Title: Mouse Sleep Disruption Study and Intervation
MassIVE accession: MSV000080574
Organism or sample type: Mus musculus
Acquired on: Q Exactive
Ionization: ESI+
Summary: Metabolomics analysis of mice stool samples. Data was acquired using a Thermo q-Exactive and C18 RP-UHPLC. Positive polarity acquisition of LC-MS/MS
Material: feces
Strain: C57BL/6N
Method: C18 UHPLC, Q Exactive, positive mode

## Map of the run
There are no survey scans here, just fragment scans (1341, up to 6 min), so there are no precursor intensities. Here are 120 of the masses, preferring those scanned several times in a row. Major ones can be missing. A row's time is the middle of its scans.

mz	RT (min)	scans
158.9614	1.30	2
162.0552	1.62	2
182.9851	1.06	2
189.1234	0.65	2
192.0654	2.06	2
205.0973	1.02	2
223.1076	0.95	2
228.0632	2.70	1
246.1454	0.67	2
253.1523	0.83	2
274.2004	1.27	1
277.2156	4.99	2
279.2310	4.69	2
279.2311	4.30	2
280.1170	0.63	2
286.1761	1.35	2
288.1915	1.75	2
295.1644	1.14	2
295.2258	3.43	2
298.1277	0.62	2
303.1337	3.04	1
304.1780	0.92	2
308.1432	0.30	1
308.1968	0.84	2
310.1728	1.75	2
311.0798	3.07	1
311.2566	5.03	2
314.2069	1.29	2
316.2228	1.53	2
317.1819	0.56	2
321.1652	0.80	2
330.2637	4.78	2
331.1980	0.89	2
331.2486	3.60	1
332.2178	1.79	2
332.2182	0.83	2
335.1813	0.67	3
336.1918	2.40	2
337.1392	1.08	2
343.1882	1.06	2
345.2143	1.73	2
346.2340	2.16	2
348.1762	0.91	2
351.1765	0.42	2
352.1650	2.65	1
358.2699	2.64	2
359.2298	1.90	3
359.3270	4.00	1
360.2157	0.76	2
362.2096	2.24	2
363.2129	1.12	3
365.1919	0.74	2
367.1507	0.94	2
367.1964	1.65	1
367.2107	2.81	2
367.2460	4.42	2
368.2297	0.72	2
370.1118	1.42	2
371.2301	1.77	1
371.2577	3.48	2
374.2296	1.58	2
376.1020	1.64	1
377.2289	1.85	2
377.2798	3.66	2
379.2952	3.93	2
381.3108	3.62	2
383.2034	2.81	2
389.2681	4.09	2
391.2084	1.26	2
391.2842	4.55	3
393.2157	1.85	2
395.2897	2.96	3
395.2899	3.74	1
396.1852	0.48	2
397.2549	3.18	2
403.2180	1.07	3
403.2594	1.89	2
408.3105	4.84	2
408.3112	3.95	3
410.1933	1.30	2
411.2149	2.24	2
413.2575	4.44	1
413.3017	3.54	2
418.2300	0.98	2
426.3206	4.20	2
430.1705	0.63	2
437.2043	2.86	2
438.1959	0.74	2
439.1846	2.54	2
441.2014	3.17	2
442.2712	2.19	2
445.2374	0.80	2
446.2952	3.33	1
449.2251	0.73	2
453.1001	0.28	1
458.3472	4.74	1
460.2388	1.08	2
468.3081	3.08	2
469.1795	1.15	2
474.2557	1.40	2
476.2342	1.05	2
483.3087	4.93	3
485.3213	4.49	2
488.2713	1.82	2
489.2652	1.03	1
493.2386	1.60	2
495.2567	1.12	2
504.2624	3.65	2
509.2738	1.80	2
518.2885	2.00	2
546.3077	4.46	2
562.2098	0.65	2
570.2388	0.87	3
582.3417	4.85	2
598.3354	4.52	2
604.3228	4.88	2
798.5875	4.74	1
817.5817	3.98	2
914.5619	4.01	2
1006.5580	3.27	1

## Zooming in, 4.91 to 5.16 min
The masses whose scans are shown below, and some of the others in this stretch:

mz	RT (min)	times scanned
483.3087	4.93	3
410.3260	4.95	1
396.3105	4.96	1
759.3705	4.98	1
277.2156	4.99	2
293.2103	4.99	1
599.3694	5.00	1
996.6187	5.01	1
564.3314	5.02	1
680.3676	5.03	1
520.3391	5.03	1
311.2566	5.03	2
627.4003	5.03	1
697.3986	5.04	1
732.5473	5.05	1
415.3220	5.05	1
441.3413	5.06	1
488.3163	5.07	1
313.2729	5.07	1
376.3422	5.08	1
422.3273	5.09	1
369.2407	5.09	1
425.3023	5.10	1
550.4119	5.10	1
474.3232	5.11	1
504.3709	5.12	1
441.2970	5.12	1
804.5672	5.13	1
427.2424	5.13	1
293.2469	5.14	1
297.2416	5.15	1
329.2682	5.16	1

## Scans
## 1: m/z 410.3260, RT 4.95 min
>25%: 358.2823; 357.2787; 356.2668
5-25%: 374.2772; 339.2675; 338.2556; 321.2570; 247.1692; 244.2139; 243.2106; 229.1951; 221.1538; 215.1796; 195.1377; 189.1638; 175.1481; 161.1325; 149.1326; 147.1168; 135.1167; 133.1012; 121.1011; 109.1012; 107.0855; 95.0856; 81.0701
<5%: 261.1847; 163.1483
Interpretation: [M+NH4]+ of C24H40O4. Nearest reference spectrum Deoxycholic acid, CC(CCC(=O)O)C1CCC2C3CCC4CC(O)CCC4(C)C3CC(O)C12C; the fit is partial, so an isomer is as likely. Ambiguous: ChenoDeoxyCholic acid (CC(CCC(=O)O)C1CCC2C3C(O)CC4CC(O)CCC4(C)C3CCC12C) fits too. Class: Lipids and lipid-like molecules / Steroids and steroid derivatives.
Peak assignments: 357.2787 C24H37O2+; 339.2675 C24H35O+; 321.2570 C24H33+; 221.1538 C14H21O2+; 215.1796 C16H23+; 195.1377 C12H19O2+; 189.1638 C14H21+; 175.1481 C13H19+; 163.1483 C12H19+; 161.1325 C12H17+; 149.1326 C11H17+; 147.1168 C11H15+; 135.1167 C10H15+; 133.1012 C10H13+; 121.1011 C9H13+; 109.1012 C8H13+; 107.0855 C8H11+; 95.0856 C7H11+; 81.0701 C6H9+

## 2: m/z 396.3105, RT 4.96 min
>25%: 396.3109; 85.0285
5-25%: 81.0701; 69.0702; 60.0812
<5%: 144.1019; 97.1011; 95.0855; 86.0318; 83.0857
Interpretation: Ion formula C23H42NO4+; adduct and structure open. (p = 1.00). Likely class: Fatty Acyls.
Peak assignments: 396.3109 C23H42NO4+ (precursor); 95.0855 C7H11+; 85.0285 C4H5O2+; 83.0857 C6H11+; 81.0701 C6H9+; 69.0702 C5H9+; 60.0812 C3H10N+

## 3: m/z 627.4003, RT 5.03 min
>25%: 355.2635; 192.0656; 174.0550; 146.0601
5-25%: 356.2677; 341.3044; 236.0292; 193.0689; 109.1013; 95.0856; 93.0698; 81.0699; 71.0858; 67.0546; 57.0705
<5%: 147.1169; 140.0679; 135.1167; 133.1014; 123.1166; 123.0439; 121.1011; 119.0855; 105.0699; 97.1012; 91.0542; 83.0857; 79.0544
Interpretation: Small ions: 109.1013 C8H13+, 95.0856 C7H11+, 93.0698 C7H9+, 81.0699 C6H9+, 71.0858 C5H11+, 67.0546 C5H7+, 57.0705 C4H9+. Formula candidates: C36H55N2O7+, score 0.11.

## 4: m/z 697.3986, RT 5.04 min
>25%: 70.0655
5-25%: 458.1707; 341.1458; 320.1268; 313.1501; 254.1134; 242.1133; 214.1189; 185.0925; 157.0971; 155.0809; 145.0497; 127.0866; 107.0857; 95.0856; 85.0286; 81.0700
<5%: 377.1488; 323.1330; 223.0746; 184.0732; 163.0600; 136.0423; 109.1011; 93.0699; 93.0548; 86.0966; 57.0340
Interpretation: Best ion formula, uncertain: C33H57N6O8S+. This ion alone may not settle the call. (p = 0.69).
Peak assignments: 458.1707 C18H28N5O7S+; 341.1458 C14H21N4O6+; 313.1501 C13H21N4O5+; 254.1134 C11H16N3O4+; 242.1133 C10H16N3O4+; 214.1189 C9H16N3O3+; 185.0925 C8H13N2O3+; 163.0600 C6H11O5+; 157.0971 C7H13N2O2+; 155.0809 C7H11N2O2+; 145.0497 C6H9O4+; 136.0423 C4H10NO2S+; 127.0866 C6H11N2O+; 109.1011 C8H13+; 107.0857 C8H11+; 95.0856 C7H11+; 93.0699 C7H9+; 93.0548 C3H9O3+; 85.0286 C4H5O2+; 81.0700 C6H9+; 70.0655 C4H8N+

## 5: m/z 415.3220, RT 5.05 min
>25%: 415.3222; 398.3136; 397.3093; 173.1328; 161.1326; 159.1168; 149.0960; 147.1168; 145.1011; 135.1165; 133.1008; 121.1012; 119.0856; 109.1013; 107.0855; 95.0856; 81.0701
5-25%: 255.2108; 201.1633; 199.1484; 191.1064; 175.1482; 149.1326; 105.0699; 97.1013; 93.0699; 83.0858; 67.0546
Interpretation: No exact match. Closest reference: 24-oxocholesterol (LMST01010133), CC(C)C(=O)CCC(C)C1CCC2C3CC=C4CC(O)CCC4(C)C3CCC12C ([M+H-H2O]+ 383.3308), shifted by +31.9898 (+O2). Ion formula C27H43O3+. The link is tentative.
Peak assignments: 415.3222 C27H43O3+ (precursor); 397.3093 C27H41O2+; 255.2108 C19H27+; 201.1633 C15H21+; 199.1484 C15H19+; 191.1064 C12H15O2+; 175.1482 C13H19+; 173.1328 C13H17+; 161.1326 C12H17+; 159.1168 C12H15+; 149.1326 C11H17+; 147.1168 C11H15+; 145.1011 C11H13+; 135.1165 C10H15+; 133.1008 C10H13+; 121.1012 C9H13+; 119.0856 C9H11+; 109.1013 C8H13+; 107.0855 C8H11+; 105.0699 C8H9+; 95.0856 C7H11+; 93.0699 C7H9+; 83.0858 C6H11+; 81.0701 C6H9+; 67.0546 C5H7+

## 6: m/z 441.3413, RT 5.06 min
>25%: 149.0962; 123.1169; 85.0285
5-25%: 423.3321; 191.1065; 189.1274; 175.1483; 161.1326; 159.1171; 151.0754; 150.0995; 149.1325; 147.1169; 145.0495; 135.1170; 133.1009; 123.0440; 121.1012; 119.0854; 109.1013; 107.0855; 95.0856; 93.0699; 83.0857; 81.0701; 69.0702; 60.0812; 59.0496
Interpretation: Formula candidates: C23H45N4O4+, score 0.53. The first would be C23H44N4O4 as [M+H]+. Under C23H45N4O4+: peaks explained: 423.3321 C23H43N4O3+, 191.1065 C12H15O2+, 189.1274 C13H17O+, 175.1483 C13H19+, 161.1326 C12H17+, 159.1171 C12H15+, 151.0754 C9H11O2+, 149.1325 C11H17+, 149.0962 C10H13O+, 147.1169 C11H15+, 145.0495 C6H9O4+, 135.1170 C10H15+, 133.1009 C10H13+, 123.1169 C9H15+, 123.0440 C7H7O2+, 121.1012 C9H13+, 119.0854 C9H11+, 109.1013 C8H13+, 107.0855 C8H11+, 95.0856 C7H11+, 93.0699 C7H9+, 85.0285 C4H5O2+, 83.0857 C6H11+, 81.0701 C6H9+, 69.0702 C5H9+, 60.0812 C3H10N+, 59.0496 C3H7O+.

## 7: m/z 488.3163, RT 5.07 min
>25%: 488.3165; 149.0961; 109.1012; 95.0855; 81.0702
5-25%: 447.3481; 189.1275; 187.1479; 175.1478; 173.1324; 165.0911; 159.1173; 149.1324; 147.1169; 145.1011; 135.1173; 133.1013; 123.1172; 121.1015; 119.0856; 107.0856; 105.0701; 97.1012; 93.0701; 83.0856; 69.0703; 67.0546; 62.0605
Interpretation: Tentatively CSCCNC(=O)CCC(C)C1CCC2C3CCC4CC(O)CCC4(C)C3CC(O)C12C or a related isomer (C27H47NO3S, [M+Na]+). (p = 0.52). Likely class: Steroids and steroid derivatives. This ion alone may not settle the call.
Peak assignments: 488.3165 C27H47NNaO3S+ (precursor); 189.1275 C13H17O+; 187.1479 C14H19+; 175.1478 C13H19+; 173.1324 C13H17+; 165.0911 C10H13O2+; 159.1173 C12H15+; 149.1324 C11H17+; 149.0961 C10H13O+; 147.1169 C11H15+; 145.1011 C11H13+; 135.1173 C10H15+; 133.1013 C10H13+; 123.1172 C9H15+; 121.1015 C9H13+; 119.0856 C9H11+; 109.1012 C8H13+; 107.0856 C8H11+; 105.0701 C8H9+; 97.1012 C7H13+; 95.0855 C7H11+; 93.0701 C7H9+; 83.0856 C6H11+; 81.0702 C6H9+; 69.0703 C5H9+; 67.0546 C5H7+; 62.0605 C2H8NO+

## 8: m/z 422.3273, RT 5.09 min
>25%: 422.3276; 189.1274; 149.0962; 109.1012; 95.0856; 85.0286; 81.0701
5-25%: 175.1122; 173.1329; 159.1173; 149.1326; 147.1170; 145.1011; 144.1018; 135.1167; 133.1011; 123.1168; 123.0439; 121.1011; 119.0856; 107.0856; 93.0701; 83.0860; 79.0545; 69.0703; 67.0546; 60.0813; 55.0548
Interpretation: Ion formula C25H44NO4+; adduct and structure open. (p = 0.99). Likely class: Fatty Acyls.
Peak assignments: 422.3276 C25H44NO4+ (precursor); 189.1274 C13H17O+; 175.1122 C12H15O+; 173.1329 C13H17+; 159.1173 C12H15+; 149.1326 C11H17+; 149.0962 C10H13O+; 147.1170 C11H15+; 145.1011 C11H13+; 144.1018 C7H14NO2+; 135.1167 C10H15+; 133.1011 C10H13+; 123.1168 C9H15+; 123.0439 C7H7O2+; 121.1011 C9H13+; 119.0856 C9H11+; 109.1012 C8H13+; 107.0856 C8H11+; 95.0856 C7H11+; 93.0701 C7H9+; 85.0286 C4H5O2+; 83.0860 C6H11+; 81.0701 C6H9+; 79.0545 C6H7+; 69.0703 C5H9+; 67.0546 C5H7+; 60.0813 C3H10N+; 55.0548 C4H7+

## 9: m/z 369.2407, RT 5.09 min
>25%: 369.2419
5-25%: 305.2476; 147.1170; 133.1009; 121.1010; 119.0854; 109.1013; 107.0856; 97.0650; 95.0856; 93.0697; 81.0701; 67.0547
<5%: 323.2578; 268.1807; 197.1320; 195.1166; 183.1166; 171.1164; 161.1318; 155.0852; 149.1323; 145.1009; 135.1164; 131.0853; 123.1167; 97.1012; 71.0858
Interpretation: Ion formula C24H33O3+; adduct and structure open. (p = 0.99).
Peak assignments: 369.2419 C24H33O3+ (precursor); 268.1807 C19H24O+•; 197.1320 C15H17+; 195.1166 C15H15+; 183.1166 C14H15+; 171.1164 C13H15+; 161.1318 C12H17+; 155.0852 C12H11+; 149.1323 C11H17+; 147.1170 C11H15+; 145.1009 C11H13+; 135.1164 C10H15+; 133.1009 C10H13+; 131.0853 C10H11+; 123.1167 C9H15+; 121.1010 C9H13+; 119.0854 C9H11+; 109.1013 C8H13+; 107.0856 C8H11+; 97.1012 C7H13+; 97.0650 C6H9O+; 95.0856 C7H11+; 93.0697 C7H9+; 81.0701 C6H9+; 71.0858 C5H11+; 67.0547 C5H7+

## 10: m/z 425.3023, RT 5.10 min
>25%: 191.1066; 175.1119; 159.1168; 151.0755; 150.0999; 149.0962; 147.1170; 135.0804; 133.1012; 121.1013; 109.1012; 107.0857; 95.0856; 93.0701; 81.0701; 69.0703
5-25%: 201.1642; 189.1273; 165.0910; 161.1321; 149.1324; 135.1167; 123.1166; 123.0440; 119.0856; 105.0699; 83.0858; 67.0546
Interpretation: Ion formula C28H41O3+; adduct and structure open. Possibly formed in the source. (p = 0.91).
Peak assignments: 201.1642 C15H21+; 191.1066 C12H15O2+; 189.1273 C13H17O+; 175.1119 C12H15O+; 165.0910 C10H13O2+; 161.1321 C12H17+; 159.1168 C12H15+; 151.0755 C9H11O2+; 149.1324 C11H17+; 149.0962 C10H13O+; 147.1170 C11H15+; 135.1167 C10H15+; 135.0804 C9H11O+; 133.1012 C10H13+; 123.1166 C9H15+; 123.0440 C7H7O2+; 121.1013 C9H13+; 119.0856 C9H11+; 109.1012 C8H13+; 107.0857 C8H11+; 105.0699 C8H9+; 95.0856 C7H11+; 93.0701 C7H9+; 83.0858 C6H11+; 81.0701 C6H9+; 69.0703 C5H9+; 67.0546 C5H7+

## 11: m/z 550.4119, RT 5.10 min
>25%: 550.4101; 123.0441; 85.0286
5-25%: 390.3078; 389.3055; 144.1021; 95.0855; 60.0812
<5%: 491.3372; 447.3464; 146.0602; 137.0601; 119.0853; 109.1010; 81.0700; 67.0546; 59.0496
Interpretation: Likely formula C32H55NO6 ([M+H]+, ion C32H56NO6+). (p = 0.96). Likely class: Fatty Acyls.
Structure candidates for C32H55NO6 [M+H]+, most likely first: C[N+](C)(C)CC(CC(=O)[O-])OC(=O)CCCCCCCCCCCCCCCCCCc1cc(O)cc(O)c1 (in silico): 0.23; none of these: 0.77
Peak assignments: 550.4101 C32H56NO6+ (precursor); 491.3372 C29H47O6+; 389.3055 C25H41O3+; 144.1021 C7H14NO2+; 123.0441 C7H7O2+; 95.0855 C7H11+; 85.0286 C4H5O2+; 81.0700 C6H9+; 67.0546 C5H7+; 60.0812 C3H10N+

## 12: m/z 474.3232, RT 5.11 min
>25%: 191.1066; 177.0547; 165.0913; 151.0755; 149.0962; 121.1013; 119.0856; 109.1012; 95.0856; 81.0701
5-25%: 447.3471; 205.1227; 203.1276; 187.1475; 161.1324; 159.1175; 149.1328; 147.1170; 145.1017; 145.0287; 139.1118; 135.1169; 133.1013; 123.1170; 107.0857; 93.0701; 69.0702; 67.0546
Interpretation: Small ions: 161.1324 C12H17+, 159.1175 C12H15+, 149.1328 C11H17+, 149.0962 C10H13O+, 147.1170 C11H15+, 145.1017 C11H13+, 135.1169 C10H15+, 133.1013 C10H13+, 123.1170 C9H15+, 121.1013 C9H13+, 119.0856 C9H11+, 109.1012 C8H13+, 107.0857 C8H11+, 95.0856 C7H11+, 93.0701 C7H9+, 81.0701 C6H9+, 69.0702 C5H9+, 67.0546 C5H7+. Formula candidates: C25H48NO5S+, score 0.37; C28H44NO5+, score 0.19.

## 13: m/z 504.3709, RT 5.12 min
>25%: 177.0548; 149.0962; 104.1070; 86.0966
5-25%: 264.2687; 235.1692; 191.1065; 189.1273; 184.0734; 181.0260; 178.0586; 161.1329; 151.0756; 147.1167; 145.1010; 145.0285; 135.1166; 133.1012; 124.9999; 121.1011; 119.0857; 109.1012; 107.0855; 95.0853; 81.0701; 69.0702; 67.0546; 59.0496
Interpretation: Best ion formula, uncertain: C30H50NO5+. This ion alone may not settle the call. (p = 0.57).
Peak assignments: 264.2687 C18H34N+; 235.1692 C15H23O2+; 191.1065 C12H15O2+; 189.1273 C13H17O+; 177.0548 C10H9O3+; 161.1329 C12H17+; 151.0756 C9H11O2+; 149.0962 C10H13O+; 147.1167 C11H15+; 145.1010 C11H13+; 145.0285 C9H5O2+; 135.1166 C10H15+; 133.1012 C10H13+; 121.1011 C9H13+; 119.0857 C9H11+; 109.1012 C8H13+; 107.0855 C8H11+; 95.0853 C7H11+; 81.0701 C6H9+; 69.0702 C5H9+; 67.0546 C5H7+; 59.0496 C3H7O+

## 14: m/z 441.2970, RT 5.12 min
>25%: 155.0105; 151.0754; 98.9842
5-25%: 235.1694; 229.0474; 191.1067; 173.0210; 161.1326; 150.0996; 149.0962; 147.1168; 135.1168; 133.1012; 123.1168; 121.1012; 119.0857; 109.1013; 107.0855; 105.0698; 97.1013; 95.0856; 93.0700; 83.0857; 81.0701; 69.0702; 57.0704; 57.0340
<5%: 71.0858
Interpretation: Small ions: 161.1326 C12H17+, 149.0962 C10H13O+, 147.1168 C11H15+, 135.1168 C10H15+, 133.1012 C10H13+, 123.1168 C9H15+, 121.1012 C9H13+, 119.0857 C9H11+, 109.1013 C8H13+, 107.0855 C8H11+, 105.0698 C8H9+, 97.1013 C7H13+, 95.0856 C7H11+, 93.0700 C7H9+, 83.0857 C6H11+, 81.0701 C6H9+, 69.0702 C5H9+, 57.0704 C4H9+, 57.0340 C3H5O+. Formula candidates: C21H46O7P+, score 0.12.

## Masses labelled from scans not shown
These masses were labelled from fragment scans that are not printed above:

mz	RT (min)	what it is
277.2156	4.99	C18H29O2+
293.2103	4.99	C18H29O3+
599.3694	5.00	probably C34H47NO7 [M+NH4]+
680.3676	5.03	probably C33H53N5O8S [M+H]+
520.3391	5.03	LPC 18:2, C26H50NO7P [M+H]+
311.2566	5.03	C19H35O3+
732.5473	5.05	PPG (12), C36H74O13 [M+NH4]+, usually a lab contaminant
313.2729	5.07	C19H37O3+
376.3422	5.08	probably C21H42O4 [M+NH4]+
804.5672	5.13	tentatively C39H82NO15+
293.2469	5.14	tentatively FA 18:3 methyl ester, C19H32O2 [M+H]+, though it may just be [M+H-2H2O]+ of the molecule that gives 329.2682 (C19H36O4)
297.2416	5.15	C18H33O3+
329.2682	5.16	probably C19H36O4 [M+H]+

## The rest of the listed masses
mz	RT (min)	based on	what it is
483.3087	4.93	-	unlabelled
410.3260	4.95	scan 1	tentatively Deoxycholic acid or an isomer, C24H40O4 [M+NH4]+
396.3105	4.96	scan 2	C23H42NO4+
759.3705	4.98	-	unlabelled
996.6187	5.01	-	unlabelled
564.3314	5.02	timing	probably [M+H-H2O]+ of the molecule that gives 599.3694 (C34H47NO7)
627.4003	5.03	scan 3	unlabelled
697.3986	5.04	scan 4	tentatively C33H57N6O8S+
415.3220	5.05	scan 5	C27H43O3+
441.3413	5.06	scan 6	unlabelled
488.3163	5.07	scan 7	tentatively CSCCNC(=O)CCC(C)C1CCC2C3CCC4CC(O)CCC4(C)C3CC(O)C12C or an isomer, C27H47NO3S [M+Na]+
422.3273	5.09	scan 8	C25H44NO4+
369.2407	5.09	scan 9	C24H33O3+
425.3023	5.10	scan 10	probably C28H41O3+
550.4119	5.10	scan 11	probably C32H55NO6 [M+H]+
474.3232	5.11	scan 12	unlabelled
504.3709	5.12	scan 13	tentatively C30H50NO5+
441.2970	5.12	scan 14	unlabelled
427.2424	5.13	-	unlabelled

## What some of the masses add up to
- At 5.00 min, 2 masses probably come from one molecule, C34H47NO7: 599.3694 [M+NH4]+ and 564.3314 [M+H-H2O]+.